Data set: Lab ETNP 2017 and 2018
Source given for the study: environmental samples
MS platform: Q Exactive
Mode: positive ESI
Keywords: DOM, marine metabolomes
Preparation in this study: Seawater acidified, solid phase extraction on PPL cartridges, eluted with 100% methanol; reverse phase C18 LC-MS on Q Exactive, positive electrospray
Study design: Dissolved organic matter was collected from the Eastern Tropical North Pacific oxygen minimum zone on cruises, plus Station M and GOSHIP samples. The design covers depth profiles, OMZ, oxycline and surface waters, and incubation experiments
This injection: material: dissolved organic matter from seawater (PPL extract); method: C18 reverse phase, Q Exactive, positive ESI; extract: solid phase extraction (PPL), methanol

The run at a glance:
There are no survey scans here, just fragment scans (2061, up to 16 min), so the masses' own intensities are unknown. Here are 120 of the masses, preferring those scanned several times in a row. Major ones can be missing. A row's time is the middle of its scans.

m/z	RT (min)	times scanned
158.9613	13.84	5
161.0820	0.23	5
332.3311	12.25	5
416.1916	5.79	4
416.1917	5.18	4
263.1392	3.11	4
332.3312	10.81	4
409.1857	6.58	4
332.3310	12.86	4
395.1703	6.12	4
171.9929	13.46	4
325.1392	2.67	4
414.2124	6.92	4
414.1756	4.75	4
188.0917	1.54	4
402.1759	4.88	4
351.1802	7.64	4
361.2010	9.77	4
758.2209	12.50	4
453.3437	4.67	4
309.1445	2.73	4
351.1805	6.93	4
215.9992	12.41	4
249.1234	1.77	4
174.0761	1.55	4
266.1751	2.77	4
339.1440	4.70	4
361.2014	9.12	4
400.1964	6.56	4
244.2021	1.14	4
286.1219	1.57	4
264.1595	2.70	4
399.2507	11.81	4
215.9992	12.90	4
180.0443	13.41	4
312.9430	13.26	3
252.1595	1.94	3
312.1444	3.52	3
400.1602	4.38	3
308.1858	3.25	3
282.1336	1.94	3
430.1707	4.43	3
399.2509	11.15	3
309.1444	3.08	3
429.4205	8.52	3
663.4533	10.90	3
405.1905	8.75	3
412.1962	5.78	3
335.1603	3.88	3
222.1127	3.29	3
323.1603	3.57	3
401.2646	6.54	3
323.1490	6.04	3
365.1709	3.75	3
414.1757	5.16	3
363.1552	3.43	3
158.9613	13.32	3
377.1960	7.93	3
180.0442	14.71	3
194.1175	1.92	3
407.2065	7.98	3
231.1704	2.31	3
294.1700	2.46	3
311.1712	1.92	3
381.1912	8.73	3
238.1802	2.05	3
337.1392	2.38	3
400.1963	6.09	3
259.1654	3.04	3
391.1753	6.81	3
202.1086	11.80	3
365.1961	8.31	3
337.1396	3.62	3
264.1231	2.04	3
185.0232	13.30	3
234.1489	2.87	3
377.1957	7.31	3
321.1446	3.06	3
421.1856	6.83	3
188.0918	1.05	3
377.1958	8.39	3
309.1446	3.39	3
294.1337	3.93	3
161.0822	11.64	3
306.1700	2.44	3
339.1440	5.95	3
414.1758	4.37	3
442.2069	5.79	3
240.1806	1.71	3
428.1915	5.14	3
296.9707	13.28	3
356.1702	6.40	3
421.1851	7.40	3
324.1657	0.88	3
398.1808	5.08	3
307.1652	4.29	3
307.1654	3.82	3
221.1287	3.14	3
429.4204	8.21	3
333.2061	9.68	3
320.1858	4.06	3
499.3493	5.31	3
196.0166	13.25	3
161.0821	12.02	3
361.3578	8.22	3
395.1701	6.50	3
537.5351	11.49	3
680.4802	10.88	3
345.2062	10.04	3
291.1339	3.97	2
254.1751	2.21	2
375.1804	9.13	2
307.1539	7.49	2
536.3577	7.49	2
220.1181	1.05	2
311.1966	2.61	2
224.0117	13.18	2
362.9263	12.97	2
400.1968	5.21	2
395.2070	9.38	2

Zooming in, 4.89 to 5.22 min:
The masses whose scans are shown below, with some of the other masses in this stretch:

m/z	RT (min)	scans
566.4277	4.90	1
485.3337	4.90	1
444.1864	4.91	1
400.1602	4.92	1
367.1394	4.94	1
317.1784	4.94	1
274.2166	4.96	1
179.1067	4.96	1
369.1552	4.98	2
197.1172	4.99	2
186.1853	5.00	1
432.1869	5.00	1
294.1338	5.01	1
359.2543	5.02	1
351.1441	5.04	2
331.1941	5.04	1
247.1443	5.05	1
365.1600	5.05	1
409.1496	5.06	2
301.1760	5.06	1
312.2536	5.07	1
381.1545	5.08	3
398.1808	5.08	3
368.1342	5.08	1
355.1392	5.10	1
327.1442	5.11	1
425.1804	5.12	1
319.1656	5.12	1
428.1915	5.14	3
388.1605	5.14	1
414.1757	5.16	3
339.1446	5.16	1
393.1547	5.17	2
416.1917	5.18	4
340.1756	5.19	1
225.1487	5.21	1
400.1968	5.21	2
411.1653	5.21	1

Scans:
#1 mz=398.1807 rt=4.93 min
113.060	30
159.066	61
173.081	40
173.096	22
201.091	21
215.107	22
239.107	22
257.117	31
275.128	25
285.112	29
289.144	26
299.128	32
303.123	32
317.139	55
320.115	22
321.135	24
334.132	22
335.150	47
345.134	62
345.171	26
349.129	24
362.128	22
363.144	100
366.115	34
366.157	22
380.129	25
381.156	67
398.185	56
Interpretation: Losses from the precursor: H2O + NH3 to 363.144. Candidate ion formulas, none certain: C19H28NO8+ 0.87. Top candidate: [M+NH4]+ of C19H24O8. If C19H28NO8+: assigned product ions: 381.156 C19H25O8+, 363.144 C19H23O7+, 349.129 C18H21O7+, 345.134 C19H21O6+, 335.150 C18H23O6+, 317.139 C18H21O5+, 303.123 C17H19O5+, 299.128 C18H19O4+, 289.144 C17H21O4+, 285.112 C17H17O4+, 275.128 C16H19O4+, 257.117 C16H17O3+, 239.107 C16H15O2+, 215.107 C14H15O2+, 201.091 C13H13O2+, 173.096 C12H13O+, 173.081 C8H13O4+, 159.066 C7H11O4+, 113.060 C6H9O2+. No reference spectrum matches.

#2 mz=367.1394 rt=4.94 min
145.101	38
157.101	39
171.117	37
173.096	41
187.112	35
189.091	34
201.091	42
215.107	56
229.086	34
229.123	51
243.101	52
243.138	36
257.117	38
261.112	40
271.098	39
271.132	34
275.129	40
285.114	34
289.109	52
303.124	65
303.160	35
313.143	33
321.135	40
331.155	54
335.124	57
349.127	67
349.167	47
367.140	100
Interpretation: C18H23O8+; most likely C18H22O8 as [M+H]+. No structure assigned. (p = 0.89).
Peak assignments:
  m/z 367.140 C18H23O8+ (precursor)
  m/z 303.124 C17H19O5+ loss of CH2O2 + H2O
  m/z 275.129 C16H19O4+ loss of C2H4O4
  m/z 271.132 C17H19O3+ loss of CH4O5
  m/z 261.112 C15H17O4+
  m/z 257.117 C16H17O3+
  m/z 243.138 C16H19O2+
  m/z 243.101 C15H15O3+
  m/z 229.123 C15H17O2+
  m/z 229.086 C14H13O3+
  m/z 215.107 C14H15O2+
  m/z 201.091 C13H13O2+
  m/z 189.091 C12H13O2+
  m/z 187.112 C13H15O+
  m/z 173.096 C12H13O+
  m/z 171.117 C13H15+
  m/z 157.101 C12H13+
  m/z 145.101 C11H13+

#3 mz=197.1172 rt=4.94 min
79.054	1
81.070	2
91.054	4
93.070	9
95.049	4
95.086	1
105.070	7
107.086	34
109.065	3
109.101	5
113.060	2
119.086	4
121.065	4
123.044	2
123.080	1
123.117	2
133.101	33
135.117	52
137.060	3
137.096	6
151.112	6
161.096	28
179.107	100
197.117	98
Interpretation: [M+H]+ of Loliolide (C11H16O3); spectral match. CC1(C)CC(O)CC2(C)OC(=O)C=C12.
Peak assignments:
  m/z 197.117 C11H17O3+ (precursor)
  m/z 179.107 C11H15O2+ loss of H2O
  m/z 161.096 C11H13O+ loss of 2 H2O
  m/z 151.112 C10H15O+ loss of CH2O2
  m/z 137.096 C9H13O+ loss of C2H4O2
  m/z 137.060 C8H9O2+ loss of C3H8O
  m/z 135.117 C10H15+ loss of CH2O3
  m/z 133.101 C10H13+ loss of CH2O2 + H2O
  m/z 123.117 C9H15+ loss of C2H2O3
  m/z 123.080 C8H11O+ loss of C3H6O2
  m/z 123.044 C7H7O2+ loss of C4H10O
  m/z 121.065 C8H9O+ loss of C3H8O2
  m/z 119.086 C9H11+ loss of C2H6O3
  m/z 113.060 C6H9O2+ loss of C5H8O
  m/z 109.101 C8H13+ loss of C3H4O3
  m/z 109.065 C7H9O+ loss of C4H8O2
  m/z 107.086 C8H11+ loss of C3H6O3
  m/z 105.070 C8H9+ loss of C3H8O3
  m/z 95.086 C7H11+
  m/z 95.049 C6H7O+
  m/z 93.070 C7H9+
  m/z 91.054 C7H7+
  m/z 81.070 C6H9+
  m/z 79.054 C6H7+

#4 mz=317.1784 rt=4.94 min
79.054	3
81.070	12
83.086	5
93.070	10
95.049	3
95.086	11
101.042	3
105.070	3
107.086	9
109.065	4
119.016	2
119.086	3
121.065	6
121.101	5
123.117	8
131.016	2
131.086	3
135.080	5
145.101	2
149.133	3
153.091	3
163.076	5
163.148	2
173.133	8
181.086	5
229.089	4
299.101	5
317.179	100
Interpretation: Ion formula probably C16H29O4S+. This ion alone may not settle the call. (p = 0.63).
Peak assignments:
  m/z 317.179 C16H29O4S+ (precursor)
  m/z 229.089 C11H17O3S+ loss of C5H12O
  m/z 181.086 C10H13O3+
  m/z 173.133 C13H17+
  m/z 163.148 C12H19+
  m/z 163.076 C10H11O2+
  m/z 153.091 C9H13O2+
  m/z 149.133 C11H17+
  m/z 145.101 C11H13+
  m/z 135.080 C9H11O+
  m/z 131.086 C10H11+
  m/z 131.016 C5H7O2S+
  m/z 123.117 C9H15+
  m/z 121.101 C9H13+
  m/z 121.065 C8H9O+
  m/z 119.086 C9H11+
  m/z 119.016 C4H7O2S+
  m/z 109.065 C7H9O+
  m/z 107.086 C8H11+
  m/z 105.070 C8H9+
  m/z 101.042 C5H9S+
  m/z 95.086 C7H11+
  m/z 95.049 C6H7O+
  m/z 93.070 C7H9+
  m/z 83.086 C6H11+
  m/z 81.070 C6H9+
  m/z 79.054 C6H7+

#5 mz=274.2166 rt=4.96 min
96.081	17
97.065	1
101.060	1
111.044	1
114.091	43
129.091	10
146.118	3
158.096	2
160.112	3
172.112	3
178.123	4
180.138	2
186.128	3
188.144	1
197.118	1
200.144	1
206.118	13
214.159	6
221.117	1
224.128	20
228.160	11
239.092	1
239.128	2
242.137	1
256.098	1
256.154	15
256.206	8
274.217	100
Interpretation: Ion formula probably C18H28NO+. (p = 0.84).
Peak assignments:
  m/z 274.217 C18H28NO+ (precursor)
  m/z 256.206 C18H26N+ loss of H2O
  m/z 214.159 C15H20N+ loss of C3H8O
  m/z 186.128 C13H16N+ loss of C5H12O
  m/z 180.138 C11H18NO+ loss of C7H10
  m/z 178.123 C11H16NO+ loss of C7H12
  m/z 172.112 C12H14N+
  m/z 160.112 C11H14N+
  m/z 158.096 C11H12N+
  m/z 114.091 C6H12NO+
  m/z 96.081 C6H10N+

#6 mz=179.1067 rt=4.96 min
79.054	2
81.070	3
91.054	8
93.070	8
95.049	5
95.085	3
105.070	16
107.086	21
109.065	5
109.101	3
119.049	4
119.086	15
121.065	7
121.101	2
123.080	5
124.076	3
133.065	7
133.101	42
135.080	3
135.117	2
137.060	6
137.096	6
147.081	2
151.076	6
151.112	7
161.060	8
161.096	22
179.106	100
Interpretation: Appears at about the same time as scan 3, and together they fit one molecule, C11H16O3, as [M+H]+ there and [M+H-H2O]+ here. So this ion is probably C11H15O2+.
Peak assignments:
  m/z 179.106 C11H15O2+ (precursor)
  m/z 161.096 C11H13O+ loss of H2O
  m/z 151.112 C10H15O+ loss of CO
  m/z 151.076 C9H11O2+ loss of C2H4
  m/z 147.081 C10H11O+ loss of CH4O
  m/z 137.096 C9H13O+ loss of C2H2O
  m/z 137.060 C8H9O2+ loss of C3H6
  m/z 135.117 C10H15+ loss of CO2
  m/z 135.080 C9H11O+ loss of C2H4O
  m/z 133.101 C10H13+ loss of CH2O2
  m/z 133.065 C9H9O+ loss of C2H6O
  m/z 123.080 C8H11O+ loss of C3H4O
  m/z 121.101 C9H13+ loss of C2H2O2
  m/z 121.065 C8H9O+ loss of C3H6O
  m/z 119.086 C9H11+ loss of C2H4O2
  m/z 119.049 C8H7O+ loss of C3H8O
  m/z 109.101 C8H13+ loss of C3H2O2
  m/z 109.065 C7H9O+ loss of C4H6O
  m/z 107.086 C8H11+ loss of C3H4O2
  m/z 105.070 C8H9+ loss of C3H6O2
  m/z 95.085 C7H11+ loss of C4H4O2
  m/z 95.049 C6H7O+ loss of C5H8O
  m/z 93.070 C7H9+ loss of C4H6O2
  m/z 91.054 C7H7+ loss of C4H8O2
  m/z 81.070 C6H9+ loss of C5H6O2
  m/z 79.054 C6H7+

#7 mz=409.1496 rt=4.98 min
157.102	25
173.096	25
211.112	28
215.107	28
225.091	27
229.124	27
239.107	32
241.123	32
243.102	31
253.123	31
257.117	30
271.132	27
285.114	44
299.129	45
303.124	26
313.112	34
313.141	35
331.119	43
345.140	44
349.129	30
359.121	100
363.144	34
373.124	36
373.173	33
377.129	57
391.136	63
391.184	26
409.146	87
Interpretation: Losses from the precursor: HCl to 373.173, CH2O2 to 363.144, C2H4O2 to 349.129. By mass alone: 157.102 C12H13+. Formula: undetermined. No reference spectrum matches.

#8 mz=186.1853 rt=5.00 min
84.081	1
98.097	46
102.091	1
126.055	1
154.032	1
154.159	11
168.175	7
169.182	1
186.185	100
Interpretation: C11H24NO+; most likely C11H23NO as [M+H]+. No structure assigned. (p = 0.96).
Candidates for C11H23NO [M+H]+, with the chance of each:
  1-hexyl-1-oxidopiperidin-1-ium, CCCCCC[N+]1([O-])CCCCC1, p=0.29
  other, p=0.71
Peak assignments:
  m/z 186.185 C11H24NO+ (precursor)
  m/z 168.175 C11H22N+ loss of H2O
  m/z 154.159 C10H20N+ loss of CH4O
  m/z 98.097 C6H12N+ loss of C5H12O

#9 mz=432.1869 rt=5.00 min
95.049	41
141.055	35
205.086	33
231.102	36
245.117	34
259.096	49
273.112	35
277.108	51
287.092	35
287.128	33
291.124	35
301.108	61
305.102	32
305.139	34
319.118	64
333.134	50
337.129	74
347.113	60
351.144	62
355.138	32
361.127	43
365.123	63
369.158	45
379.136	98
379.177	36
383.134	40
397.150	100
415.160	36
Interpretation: C19H30NO10+; most likely C19H26O10 as [M+NH4]+. No structure assigned. (p = 0.92).
Peak assignments:
  m/z 415.160 C19H27O10+ loss of NH3
  m/z 397.150 C19H25O9+ loss of H2O + NH3
  m/z 383.134 C18H23O9+
  m/z 365.123 C18H21O8+
  m/z 355.138 C17H23O8+ loss of C2H7NO2
  m/z 351.144 C18H23O7+
  m/z 347.113 C18H19O7+
  m/z 337.129 C17H21O7+
  m/z 333.134 C18H21O6+
  m/z 319.118 C17H19O6+
  m/z 305.139 C17H21O5+
  m/z 305.102 C16H17O6+
  m/z 301.108 C17H17O5+
  m/z 291.124 C16H19O5+
  m/z 287.128 C17H19O4+
  m/z 287.092 C16H15O5+
  m/z 273.112 C16H17O4+
  m/z 231.102 C14H15O3+
  m/z 205.086 C12H13O3+
  m/z 141.055 C7H9O3+
  m/z 95.049 C6H7O+

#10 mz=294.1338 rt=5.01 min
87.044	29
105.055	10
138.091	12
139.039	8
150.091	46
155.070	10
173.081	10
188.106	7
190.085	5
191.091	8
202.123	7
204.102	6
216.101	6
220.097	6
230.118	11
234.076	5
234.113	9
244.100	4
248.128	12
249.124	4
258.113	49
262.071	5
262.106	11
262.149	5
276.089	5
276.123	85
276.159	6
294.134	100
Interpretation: C15H20NO5+; most likely C15H19NO5 as [M+H]+. No structure assigned. (p = 0.71).
Peak assignments:
  m/z 294.134 C15H20NO5+ (precursor)
  m/z 276.123 C15H18NO4+ loss of H2O
  m/z 258.113 C15H16NO3+ loss of 2 H2O
  m/z 248.128 C14H18NO3+ loss of CH2O2
  m/z 234.113 C13H16NO3+ loss of C2H4O2
  m/z 234.076 C12H12NO4+ loss of C3H8O
  m/z 230.118 C14H16NO2+ loss of CH2O2 + H2O
  m/z 220.097 C12H14NO3+ loss of C3H6O2
  m/z 204.102 C12H14NO2+ loss of C3H6O3
  m/z 202.123 C13H16NO+ loss of C2H4O4
  m/z 191.091 C8H15O5+
  m/z 190.085 C11H12NO2+
  m/z 188.106 C12H14NO+
  m/z 173.081 C8H13O4+
  m/z 155.070 C8H11O3+
  m/z 150.091 C9H12NO+
  m/z 139.039 C7H7O3+
  m/z 138.091 C8H12NO+
  m/z 105.055 C4H9O3+
  m/z 87.044 C4H7O2+

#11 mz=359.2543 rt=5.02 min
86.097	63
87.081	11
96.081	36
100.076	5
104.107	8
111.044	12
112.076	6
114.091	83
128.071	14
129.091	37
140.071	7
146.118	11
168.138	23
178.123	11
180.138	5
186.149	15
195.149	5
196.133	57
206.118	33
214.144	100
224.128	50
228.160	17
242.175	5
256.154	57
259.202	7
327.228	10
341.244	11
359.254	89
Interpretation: C18H35N2O5+; most likely C18H34N2O5 as [M+H]+. No structure assigned. (p = 0.98).
Peak assignments:
  m/z 359.254 C18H35N2O5+ (precursor)
  m/z 341.244 C18H33N2O4+ loss of H2O
  m/z 327.228 C17H31N2O4+ loss of CH4O
  m/z 259.202 C13H27N2O3+
  m/z 256.154 C13H22NO4+
  m/z 242.175 C13H24NO3+
  m/z 228.160 C12H22NO3+
  m/z 214.144 C11H20NO3+
  m/z 196.133 C11H18NO2+
  m/z 195.149 C11H19N2O+
  m/z 186.149 C10H20NO2+
  m/z 180.138 C11H18NO+
  m/z 178.123 C11H16NO+
  m/z 168.138 C10H18NO+
  m/z 146.118 C7H16NO2+
  m/z 140.071 C7H10NO2+
  m/z 129.091 C7H13O2+
  m/z 128.071 C6H10NO2+
  m/z 114.091 C6H12NO+
  m/z 112.076 C6H10NO+
  m/z 111.044 C6H7O2+
  m/z 104.107 C5H14NO+
  m/z 100.076 C5H10NO+
  m/z 96.081 C6H10N+
  m/z 87.081 C5H11O+
  m/z 86.097 C5H12N+

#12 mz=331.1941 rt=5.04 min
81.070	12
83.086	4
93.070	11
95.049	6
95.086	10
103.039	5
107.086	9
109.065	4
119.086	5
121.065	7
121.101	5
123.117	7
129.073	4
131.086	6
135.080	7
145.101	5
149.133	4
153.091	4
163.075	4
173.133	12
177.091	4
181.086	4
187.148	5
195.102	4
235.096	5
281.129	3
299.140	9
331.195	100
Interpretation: By mass alone: 173.133 C13H17+, 149.133 C11H17+, 145.101 C11H13+, 131.086 C10H11+, 123.117 C9H15+, 121.101 C9H13+, 121.065 C8H9O+, 119.086 C9H11+, 109.065 C7H9O+, 107.086 C8H11+, 103.039 C4H7O3+, 95.086 C7H11+, 95.049 C6H7O+, 93.070 C7H9+, 83.086 C6H11+, 81.070 C6H9+. Candidate ion formulas, none certain: C17H31O4S+ 0.19. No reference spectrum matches.

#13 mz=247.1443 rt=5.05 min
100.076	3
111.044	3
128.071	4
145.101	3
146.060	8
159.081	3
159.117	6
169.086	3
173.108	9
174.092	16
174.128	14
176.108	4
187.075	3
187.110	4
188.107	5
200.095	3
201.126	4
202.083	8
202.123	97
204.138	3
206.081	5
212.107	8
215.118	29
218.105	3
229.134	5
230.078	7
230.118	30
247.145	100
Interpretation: Composition C14H19N2O2+; not identified further. (p = 1.00).
Peak assignments:
  m/z 247.145 C14H19N2O2+ (precursor)
  m/z 230.118 C14H16NO2+ loss of NH3
  m/z 229.134 C14H17N2O+ loss of H2O
  m/z 215.118 C13H15N2O+ loss of CH4O
  m/z 212.107 C14H14NO+ loss of H2O + NH3
  m/z 202.123 C13H16NO+ loss of CH3NO
  m/z 188.107 C12H14NO+ loss of C2H5NO
  m/z 176.108 C11H14NO+ loss of C3H5NO
  m/z 174.128 C12H16N+ loss of C2H3NO2
  m/z 174.092 C11H12NO+ loss of C3H7NO
  m/z 173.108 C11H13N2+ loss of C3H6O2
  m/z 159.117 C12H15+ loss of C2H4N2O2
  m/z 146.060 C9H8NO+

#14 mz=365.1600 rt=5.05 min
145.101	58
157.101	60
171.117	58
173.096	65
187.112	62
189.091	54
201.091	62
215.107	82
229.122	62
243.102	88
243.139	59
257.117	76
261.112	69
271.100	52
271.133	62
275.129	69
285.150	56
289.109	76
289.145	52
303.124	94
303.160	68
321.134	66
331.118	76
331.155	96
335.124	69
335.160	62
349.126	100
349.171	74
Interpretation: C19H25O7+; most likely C19H24O7 as [M+H]+. No structure assigned. (p = 0.81).
Peak assignments:
  m/z 331.118 C18H19O6+
  m/z 321.134 C17H21O6+ loss of C2H4O
  m/z 303.160 C18H23O4+ loss of CH2O3
  m/z 285.150 C18H21O3+ loss of CH4O4
  m/z 271.133 C17H19O3+ loss of C2H6O4
  m/z 261.112 C15H17O4+
  m/z 257.117 C16H17O3+
  m/z 243.139 C16H19O2+
  m/z 243.102 C15H15O3+
  m/z 229.122 C15H17O2+
  m/z 215.107 C14H15O2+
  m/z 201.091 C13H13O2+
  m/z 189.091 C12H13O2+
  m/z 187.112 C13H15O+
  m/z 173.096 C12H13O+
  m/z 171.117 C13H15+
  m/z 157.101 C12H13+
  m/z 145.101 C11H13+

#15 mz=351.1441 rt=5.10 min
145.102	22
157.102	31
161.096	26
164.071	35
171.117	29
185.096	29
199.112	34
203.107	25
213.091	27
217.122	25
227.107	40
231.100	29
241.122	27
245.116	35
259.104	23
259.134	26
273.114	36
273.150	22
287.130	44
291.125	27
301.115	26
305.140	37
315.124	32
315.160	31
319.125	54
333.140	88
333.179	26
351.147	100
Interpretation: Losses from the precursor: 2 H2O to 315.124. By mass alone: 171.117 C13H15+, 157.102 C12H13+, 145.102 C11H13+. Formula: undetermined. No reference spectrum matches.

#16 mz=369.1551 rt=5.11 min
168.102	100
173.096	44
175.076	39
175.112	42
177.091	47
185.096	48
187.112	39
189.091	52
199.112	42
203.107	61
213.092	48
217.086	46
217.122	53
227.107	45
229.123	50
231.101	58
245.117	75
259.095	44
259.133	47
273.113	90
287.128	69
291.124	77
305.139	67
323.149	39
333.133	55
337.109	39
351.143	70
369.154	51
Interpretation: C18H25O8+; most likely C18H24O8 as [M+H]+. No structure assigned. (p = 0.87).
Peak assignments:
  m/z 369.154 C18H25O8+ (precursor)
  m/z 333.133 C18H21O6+ loss of 2 H2O
  m/z 323.149 C17H23O6+ loss of CH2O2
  m/z 305.139 C17H21O5+ loss of CH2O2 + H2O
  m/z 287.128 C17H19O4+
  m/z 273.113 C16H17O4+
  m/z 259.133 C16H19O3+
  m/z 245.117 C15H17O3+
  m/z 231.101 C14H15O3+
  m/z 229.123 C15H17O2+
  m/z 227.107 C15H15O2+
  m/z 217.122 C14H17O2+
  m/z 217.086 C13H13O3+
  m/z 203.107 C13H15O2+
  m/z 199.112 C14H15O+
  m/z 189.091 C12H13O2+
  m/z 187.112 C13H15O+
  m/z 185.096 C13H13O+
  m/z 177.091 C11H13O2+
  m/z 175.112 C12H15O+
  m/z 175.076 C11H11O2+
  m/z 173.096 C12H13O+

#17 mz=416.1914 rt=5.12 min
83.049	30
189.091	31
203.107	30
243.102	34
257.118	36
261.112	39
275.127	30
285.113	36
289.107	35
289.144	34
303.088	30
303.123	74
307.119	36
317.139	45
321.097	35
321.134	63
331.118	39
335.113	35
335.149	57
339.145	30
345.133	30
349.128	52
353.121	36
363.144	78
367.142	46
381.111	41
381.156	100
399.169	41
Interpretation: C19H30NO9+; most likely C19H26O9 as [M+NH4]+. No structure assigned. (p = 0.95).
Peak assignments:
  m/z 363.144 C19H23O7+ loss of 2 H2O + NH3
  m/z 349.128 C18H21O7+
  m/z 345.133 C19H21O6+
  m/z 335.149 C18H23O6+
  m/z 335.113 C17H19O7+
  m/z 331.118 C18H19O6+
  m/z 321.134 C17H21O6+
  m/z 321.097 C16H17O7+
  m/z 317.139 C18H21O5+
  m/z 307.119 C16H19O6+
  m/z 303.123 C17H19O5+
  m/z 289.144 C17H21O4+
  m/z 289.107 C16H17O5+
  m/z 285.113 C17H17O4+
  m/z 275.127 C16H19O4+
  m/z 257.118 C16H17O3+
  m/z 203.107 C13H15O2+
  m/z 189.091 C12H13O2+
  m/z 83.049 C5H7O+

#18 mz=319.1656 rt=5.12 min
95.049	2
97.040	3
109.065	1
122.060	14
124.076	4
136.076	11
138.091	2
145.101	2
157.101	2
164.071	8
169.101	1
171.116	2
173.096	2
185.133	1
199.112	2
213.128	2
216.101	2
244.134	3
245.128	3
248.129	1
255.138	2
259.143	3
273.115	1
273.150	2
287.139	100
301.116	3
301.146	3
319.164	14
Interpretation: C17H23N2O4+; most likely C17H22N2O4 as [M+H]+. No structure assigned. (p = 0.86).
Peak assignments:
  m/z 319.164 C17H23N2O4+ (precursor)
  m/z 287.139 C16H19N2O3+ loss of CH4O
  m/z 164.071 C9H10NO2+
  m/z 136.076 C8H10NO+
  m/z 124.076 C7H10NO+
  m/z 122.060 C7H8NO+

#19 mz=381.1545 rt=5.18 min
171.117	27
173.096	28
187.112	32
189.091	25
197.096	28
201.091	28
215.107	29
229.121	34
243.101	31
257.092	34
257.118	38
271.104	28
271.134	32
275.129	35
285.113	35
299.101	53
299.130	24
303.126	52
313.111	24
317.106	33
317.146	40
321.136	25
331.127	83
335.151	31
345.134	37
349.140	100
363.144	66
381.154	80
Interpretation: C19H25O8+; most likely C19H24O8 as [M+H]+. No structure assigned.

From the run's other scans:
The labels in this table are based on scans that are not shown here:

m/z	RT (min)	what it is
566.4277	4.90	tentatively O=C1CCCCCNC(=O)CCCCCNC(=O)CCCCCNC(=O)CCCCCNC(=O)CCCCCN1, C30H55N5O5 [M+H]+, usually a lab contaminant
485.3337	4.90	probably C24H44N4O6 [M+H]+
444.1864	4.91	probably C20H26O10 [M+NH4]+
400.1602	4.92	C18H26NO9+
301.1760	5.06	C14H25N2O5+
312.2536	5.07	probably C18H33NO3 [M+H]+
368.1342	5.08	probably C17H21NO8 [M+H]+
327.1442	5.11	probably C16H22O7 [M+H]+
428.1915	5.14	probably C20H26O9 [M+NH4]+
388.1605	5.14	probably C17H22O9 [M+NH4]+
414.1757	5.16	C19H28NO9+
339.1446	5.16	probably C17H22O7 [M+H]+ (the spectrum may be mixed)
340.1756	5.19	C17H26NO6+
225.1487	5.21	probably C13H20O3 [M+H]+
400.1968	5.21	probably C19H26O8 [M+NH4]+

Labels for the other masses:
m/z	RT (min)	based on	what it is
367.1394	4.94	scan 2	probably C18H22O8 [M+H]+
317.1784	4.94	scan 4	tentatively C16H29O4S+
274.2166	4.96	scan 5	tentatively C18H28NO+
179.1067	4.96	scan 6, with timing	probably [M+H-H2O]+ of the molecule that gives 197.1172 (putatively Loliolide)
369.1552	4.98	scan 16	probably C18H24O8 [M+H]+
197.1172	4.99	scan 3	putatively Loliolide, C11H16O3 [M+H]+
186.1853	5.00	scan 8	probably C11H23NO [M+H]+
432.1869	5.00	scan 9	probably C19H26O10 [M+NH4]+
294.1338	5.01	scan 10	probably C15H19NO5 [M+H]+
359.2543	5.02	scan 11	probably C18H34N2O5 [M+H]+
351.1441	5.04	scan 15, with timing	probably [M+H-H2O]+ of the molecule that gives 369.1552 (C18H24O8)
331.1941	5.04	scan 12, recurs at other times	unknown (perhaps background, or a peak's tail)
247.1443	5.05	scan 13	C14H19N2O2+
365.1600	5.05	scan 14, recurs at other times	probably C19H24O7 [M+H]+ (perhaps background, or a peak's tail)
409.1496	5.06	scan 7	unknown
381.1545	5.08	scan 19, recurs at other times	probably C19H24O8 [M+H]+ (perhaps background, or a peak's tail)
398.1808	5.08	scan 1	unknown
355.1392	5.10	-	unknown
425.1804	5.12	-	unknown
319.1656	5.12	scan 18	probably C17H22N2O4 [M+H]+
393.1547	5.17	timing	probably [M+H-H2O]+ of the molecule that gives 428.1915 (C20H26O9)
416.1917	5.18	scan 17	probably C19H26O9 [M+NH4]+
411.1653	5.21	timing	probably [M+H]+ of the molecule that gives 428.1915 (C20H26O9)

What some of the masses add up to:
- At 4.98 min, 2 masses probably come from one molecule, C18H24O8: 369.1552 [M+H]+ and 351.1441 [M+H-H2O]+.
- At 4.99 min, 2 masses probably come from one molecule, putatively Loliolide (C11H16O3): 197.1172 [M+H]+ and 179.1067 [M+H-H2O]+.
- At 5.14 min, 3 masses probably come from one molecule, C20H26O9: 428.1915 [M+NH4]+, 411.1653 [M+H]+ and 393.1547 [M+H-H2O]+.